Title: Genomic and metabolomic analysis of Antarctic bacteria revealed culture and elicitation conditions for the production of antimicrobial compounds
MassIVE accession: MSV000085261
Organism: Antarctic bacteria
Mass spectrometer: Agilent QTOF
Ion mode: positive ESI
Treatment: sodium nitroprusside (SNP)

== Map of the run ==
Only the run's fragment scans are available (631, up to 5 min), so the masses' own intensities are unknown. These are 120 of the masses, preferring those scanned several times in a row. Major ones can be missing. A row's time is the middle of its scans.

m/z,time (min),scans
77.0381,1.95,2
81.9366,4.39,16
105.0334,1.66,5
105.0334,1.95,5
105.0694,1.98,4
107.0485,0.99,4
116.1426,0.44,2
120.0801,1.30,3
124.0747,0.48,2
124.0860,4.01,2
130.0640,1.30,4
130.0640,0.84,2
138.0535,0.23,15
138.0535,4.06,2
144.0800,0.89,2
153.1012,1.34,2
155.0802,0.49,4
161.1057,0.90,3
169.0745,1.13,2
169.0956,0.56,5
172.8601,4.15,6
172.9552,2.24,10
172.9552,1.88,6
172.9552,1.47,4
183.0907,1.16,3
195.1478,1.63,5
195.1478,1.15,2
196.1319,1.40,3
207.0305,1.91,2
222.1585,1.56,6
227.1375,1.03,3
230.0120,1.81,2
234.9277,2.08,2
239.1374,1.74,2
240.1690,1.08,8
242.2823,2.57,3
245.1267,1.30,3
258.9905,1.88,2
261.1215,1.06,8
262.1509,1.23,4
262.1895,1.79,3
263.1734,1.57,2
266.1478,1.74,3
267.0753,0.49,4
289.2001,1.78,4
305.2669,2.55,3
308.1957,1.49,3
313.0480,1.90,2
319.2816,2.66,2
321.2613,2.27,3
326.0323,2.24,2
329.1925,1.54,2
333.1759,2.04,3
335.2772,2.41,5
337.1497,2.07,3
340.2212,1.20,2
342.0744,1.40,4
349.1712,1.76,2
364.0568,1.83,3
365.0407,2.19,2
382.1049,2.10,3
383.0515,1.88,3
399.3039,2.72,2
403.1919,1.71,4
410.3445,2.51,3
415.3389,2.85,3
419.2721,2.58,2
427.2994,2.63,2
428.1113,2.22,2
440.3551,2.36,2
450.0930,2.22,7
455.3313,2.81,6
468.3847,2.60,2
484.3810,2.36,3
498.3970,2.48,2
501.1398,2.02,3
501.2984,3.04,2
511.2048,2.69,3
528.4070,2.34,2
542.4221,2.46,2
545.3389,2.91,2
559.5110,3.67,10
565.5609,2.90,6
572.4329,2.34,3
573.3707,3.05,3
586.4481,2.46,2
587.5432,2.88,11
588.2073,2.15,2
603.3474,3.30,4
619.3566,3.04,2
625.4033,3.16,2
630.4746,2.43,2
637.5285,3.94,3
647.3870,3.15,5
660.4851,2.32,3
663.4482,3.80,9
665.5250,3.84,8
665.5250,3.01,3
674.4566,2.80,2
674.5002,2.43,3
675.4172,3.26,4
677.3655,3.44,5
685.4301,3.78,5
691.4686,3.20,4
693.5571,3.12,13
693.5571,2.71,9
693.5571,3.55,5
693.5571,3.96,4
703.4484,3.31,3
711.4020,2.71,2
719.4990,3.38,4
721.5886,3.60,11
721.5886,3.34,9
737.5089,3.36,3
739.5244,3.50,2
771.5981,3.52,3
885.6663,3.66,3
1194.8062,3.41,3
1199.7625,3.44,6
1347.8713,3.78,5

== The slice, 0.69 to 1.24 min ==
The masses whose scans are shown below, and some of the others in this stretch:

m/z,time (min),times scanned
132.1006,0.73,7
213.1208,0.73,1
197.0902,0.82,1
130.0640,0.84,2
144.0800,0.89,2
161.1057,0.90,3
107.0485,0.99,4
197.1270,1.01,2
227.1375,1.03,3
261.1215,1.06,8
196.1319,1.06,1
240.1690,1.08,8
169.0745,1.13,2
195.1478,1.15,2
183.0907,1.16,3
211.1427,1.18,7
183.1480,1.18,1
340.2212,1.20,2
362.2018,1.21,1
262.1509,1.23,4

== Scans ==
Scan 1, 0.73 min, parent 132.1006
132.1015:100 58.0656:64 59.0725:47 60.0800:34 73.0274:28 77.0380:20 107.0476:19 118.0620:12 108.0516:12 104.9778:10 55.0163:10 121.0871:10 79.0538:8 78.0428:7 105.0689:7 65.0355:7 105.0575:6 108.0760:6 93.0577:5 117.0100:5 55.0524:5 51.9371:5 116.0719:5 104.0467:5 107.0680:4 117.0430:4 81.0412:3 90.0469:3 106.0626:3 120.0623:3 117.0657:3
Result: The ion is C6H14NO2+. This scan alone may not settle the call.
Peak formulas, by exact mass: 132.1015 precursor; 79.0538 C6H7+ (2 H2O + NH3 lost); 73.0274 C3H5O2+ (C3H9N lost); 60.0800 C3H10N+ (C3H4O2 lost); 58.0656 C3H8N+ (C3H6O2 lost); 55.0163 C3H3O+
Ranked candidates: (2-hydroxy-3-oxopropyl)-trimethylazanium, C[N+](C)(C)CC(O)C=O as [M]+ 17%; Beta-alanine betaine, C[N+](C)(C)CCC(=O)[O-] as [M+H]+ 13%; something else 70%

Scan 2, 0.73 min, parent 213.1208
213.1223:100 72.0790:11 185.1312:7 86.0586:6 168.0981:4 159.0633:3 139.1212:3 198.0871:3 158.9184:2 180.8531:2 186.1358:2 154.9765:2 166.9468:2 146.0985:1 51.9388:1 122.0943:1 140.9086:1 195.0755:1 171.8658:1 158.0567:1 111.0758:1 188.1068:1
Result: The ion is C10H17N2O3+. This scan alone may not settle the call.

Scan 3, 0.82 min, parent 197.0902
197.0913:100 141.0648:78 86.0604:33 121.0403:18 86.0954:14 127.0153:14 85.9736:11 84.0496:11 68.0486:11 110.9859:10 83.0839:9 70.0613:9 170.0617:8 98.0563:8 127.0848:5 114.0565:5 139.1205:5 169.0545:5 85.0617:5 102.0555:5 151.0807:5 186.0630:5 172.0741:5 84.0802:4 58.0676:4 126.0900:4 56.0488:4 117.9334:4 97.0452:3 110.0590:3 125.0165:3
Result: The ion is C9H13N2O3+. This scan alone may not settle the call.
Peak formulas, by exact mass: 197.0913 precursor; 141.0648 C6H9N2O2+ (C3H4O lost); 127.0848 C6H11N2O+ (C3H2O2 lost); 126.0900 C7H12NO+ (C2HNO2 lost); 121.0403 C6H5N2O+ (C3H8O2 lost); 110.0590 C6H8NO+ (C3H5NO2 lost); 102.0555 C4H8NO2+ (C5H5NO lost); 86.0604 C4H8NO+; 84.0802 C5H10N+; 83.0839 C6H11+; 68.0486 C4H6N+; 56.0488 C3H6N+
Ranked candidates: CC=C1NC(=O)C2CC(O)CN2C1=O as [M+H]+ (in silico) 10%; O=C1NC(CCO)C(=O)N2CC(O)CC12 as [M+H-H2O]+ 5%; something else 85%

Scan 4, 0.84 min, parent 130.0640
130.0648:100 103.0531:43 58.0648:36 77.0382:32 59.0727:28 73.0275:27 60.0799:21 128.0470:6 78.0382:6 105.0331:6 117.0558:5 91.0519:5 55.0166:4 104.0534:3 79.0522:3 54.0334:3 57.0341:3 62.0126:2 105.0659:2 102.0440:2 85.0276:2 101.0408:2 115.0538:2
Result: The ion is C9H8N+. This scan alone may not settle the call.

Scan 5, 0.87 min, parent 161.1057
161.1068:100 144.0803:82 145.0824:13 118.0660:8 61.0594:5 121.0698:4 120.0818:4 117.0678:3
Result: Mass differences fit NH3 to 144.0803. Tentative formulas, best first: C10H13N2+, score 0.96. If right, neutral C10H12N2, [M+H]+. Assuming C10H13N2+: assigned product ions: 144.0803 C10H10N+, 120.0818 C8H10N+, 118.0660 C8H8N+.

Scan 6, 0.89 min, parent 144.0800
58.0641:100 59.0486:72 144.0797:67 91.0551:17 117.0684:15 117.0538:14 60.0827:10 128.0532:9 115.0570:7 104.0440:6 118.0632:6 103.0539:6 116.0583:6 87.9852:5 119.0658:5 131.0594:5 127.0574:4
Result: Ion formula probably C10H10N+.

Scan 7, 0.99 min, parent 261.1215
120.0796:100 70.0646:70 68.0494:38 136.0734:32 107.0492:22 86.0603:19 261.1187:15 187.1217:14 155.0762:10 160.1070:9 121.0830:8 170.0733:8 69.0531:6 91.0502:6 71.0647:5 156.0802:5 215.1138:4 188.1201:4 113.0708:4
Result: C14H17N2O3+; most likely C14H16N2O3 as [M+H]+. No structure assigned. Likely class: Carboxylic acids and derivatives.
Peak formulas, by exact mass: 187.1217 C12H15N2+ (C2H2O3 lost); 120.0796 C8H10N+; 113.0708 C5H9N2O+; 107.0492 C7H7O+; 91.0502 C2H7N2O2+; 86.0603 C4H8NO+; 70.0646 C4H8N+; 68.0494 C4H6N+

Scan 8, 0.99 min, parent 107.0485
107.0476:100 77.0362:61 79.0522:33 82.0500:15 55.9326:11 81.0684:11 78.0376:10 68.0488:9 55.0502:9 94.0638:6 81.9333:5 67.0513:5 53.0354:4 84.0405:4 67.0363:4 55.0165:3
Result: Ion formula probably C7H7O+.

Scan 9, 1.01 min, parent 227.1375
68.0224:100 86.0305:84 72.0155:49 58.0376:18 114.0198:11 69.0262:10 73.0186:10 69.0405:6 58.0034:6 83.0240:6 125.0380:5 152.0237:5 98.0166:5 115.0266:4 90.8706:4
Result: Ion formula probably C11H19N2O3+. This scan alone may not settle the call. Some main peaks are unassigned, so the spectrum may be mixed.

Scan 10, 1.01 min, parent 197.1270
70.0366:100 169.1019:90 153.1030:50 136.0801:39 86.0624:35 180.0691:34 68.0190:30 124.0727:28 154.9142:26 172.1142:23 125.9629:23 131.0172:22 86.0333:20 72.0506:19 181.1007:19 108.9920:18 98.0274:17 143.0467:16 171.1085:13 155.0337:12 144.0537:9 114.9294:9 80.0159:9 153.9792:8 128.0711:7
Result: The ion is C10H17N2O2+. This scan alone may not settle the call.

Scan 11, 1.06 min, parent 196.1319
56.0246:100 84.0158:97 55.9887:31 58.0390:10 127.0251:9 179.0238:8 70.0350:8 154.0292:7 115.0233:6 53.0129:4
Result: Ion formula probably C11H18NO2+. This scan alone may not settle the call.

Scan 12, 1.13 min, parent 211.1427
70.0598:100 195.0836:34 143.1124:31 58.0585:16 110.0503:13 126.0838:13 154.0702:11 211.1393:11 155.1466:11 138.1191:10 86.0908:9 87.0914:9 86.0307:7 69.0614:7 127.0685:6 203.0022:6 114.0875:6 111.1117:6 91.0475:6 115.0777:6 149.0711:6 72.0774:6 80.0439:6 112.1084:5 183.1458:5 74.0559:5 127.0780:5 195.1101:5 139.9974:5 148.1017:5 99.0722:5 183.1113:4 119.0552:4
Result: The ion is C11H19N2O2+. This scan alone may not settle the call. Some main peaks are unassigned, so the spectrum may be mixed.

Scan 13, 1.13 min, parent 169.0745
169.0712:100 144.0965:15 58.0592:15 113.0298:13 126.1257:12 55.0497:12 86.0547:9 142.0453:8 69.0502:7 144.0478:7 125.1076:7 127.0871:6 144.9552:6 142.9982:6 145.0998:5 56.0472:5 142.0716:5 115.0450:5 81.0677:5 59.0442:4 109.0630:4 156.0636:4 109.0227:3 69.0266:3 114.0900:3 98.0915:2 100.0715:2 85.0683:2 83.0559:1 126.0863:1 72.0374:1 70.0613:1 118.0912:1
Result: Unknown.

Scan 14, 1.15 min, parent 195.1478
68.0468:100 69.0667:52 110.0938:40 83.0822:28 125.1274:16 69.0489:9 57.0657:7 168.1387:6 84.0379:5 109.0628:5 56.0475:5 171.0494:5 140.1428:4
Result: Ion formula probably C11H19N2O+. This spectrum alone may not be enough to confirm it. Some main peaks are unassigned, so the spectrum may be mixed.

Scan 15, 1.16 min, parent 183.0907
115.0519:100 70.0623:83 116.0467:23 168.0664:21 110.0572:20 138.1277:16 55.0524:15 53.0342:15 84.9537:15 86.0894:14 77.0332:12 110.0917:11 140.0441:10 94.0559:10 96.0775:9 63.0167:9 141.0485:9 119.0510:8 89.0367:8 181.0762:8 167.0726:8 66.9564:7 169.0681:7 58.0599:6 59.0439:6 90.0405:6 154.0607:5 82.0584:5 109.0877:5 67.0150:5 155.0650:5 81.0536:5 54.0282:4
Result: Ion formula probably C12H11N2+. Some main peaks are unassigned, so the spectrum may be mixed.

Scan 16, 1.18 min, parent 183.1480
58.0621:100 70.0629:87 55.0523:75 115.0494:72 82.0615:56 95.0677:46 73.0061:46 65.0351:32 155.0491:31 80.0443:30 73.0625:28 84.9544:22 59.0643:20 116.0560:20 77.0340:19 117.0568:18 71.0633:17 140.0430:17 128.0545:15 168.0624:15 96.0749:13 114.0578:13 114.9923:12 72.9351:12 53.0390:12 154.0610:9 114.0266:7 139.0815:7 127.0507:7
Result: Ion formula probably C10H19N2O+. This scan alone may not settle the call. Some main peaks are unassigned, so the spectrum may be mixed.

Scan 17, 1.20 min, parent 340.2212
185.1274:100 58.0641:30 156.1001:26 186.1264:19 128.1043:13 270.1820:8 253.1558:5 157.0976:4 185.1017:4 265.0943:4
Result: By mass alone: 58.0641 C3H8N+. Tentative formulas, best first: C17H30N3O4+, score 0.37.

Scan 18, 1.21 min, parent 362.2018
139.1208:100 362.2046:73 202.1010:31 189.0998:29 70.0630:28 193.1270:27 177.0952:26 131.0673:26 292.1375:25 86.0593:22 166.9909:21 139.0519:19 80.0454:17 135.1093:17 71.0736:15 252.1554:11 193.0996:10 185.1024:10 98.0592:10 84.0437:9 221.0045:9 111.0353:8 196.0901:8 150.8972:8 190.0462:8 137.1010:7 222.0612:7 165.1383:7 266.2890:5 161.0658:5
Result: By mass alone: 165.1383 C10H17N2+, 86.0593 C4H8NO+.

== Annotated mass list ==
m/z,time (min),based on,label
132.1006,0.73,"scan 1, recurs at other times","probably C6H14NO2+ (perhaps background, or a peak's tail)"
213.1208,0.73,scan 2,probably C10H17N2O3+
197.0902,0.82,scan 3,probably C9H13N2O3+
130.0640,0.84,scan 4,probably C9H8N+
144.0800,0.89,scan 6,tentatively C10H10N+
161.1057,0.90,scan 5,no label
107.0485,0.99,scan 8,tentatively C7H7O+
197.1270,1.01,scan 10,probably C10H17N2O2+
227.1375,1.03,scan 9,tentatively C11H19N2O3+ (the spectrum may be mixed)
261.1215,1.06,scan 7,probably C14H16N2O3 [M+H]+
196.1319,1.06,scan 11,tentatively C11H18NO2+
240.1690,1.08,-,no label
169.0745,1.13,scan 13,no label
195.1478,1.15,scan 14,tentatively C11H19N2O+ (the spectrum may be mixed)
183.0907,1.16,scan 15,tentatively C12H11N2+ (the spectrum may be mixed)
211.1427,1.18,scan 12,probably C11H19N2O2+ (the spectrum may be mixed)
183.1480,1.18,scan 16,tentatively C10H19N2O+ (the spectrum may be mixed)
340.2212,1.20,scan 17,no label
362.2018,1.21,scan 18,no label
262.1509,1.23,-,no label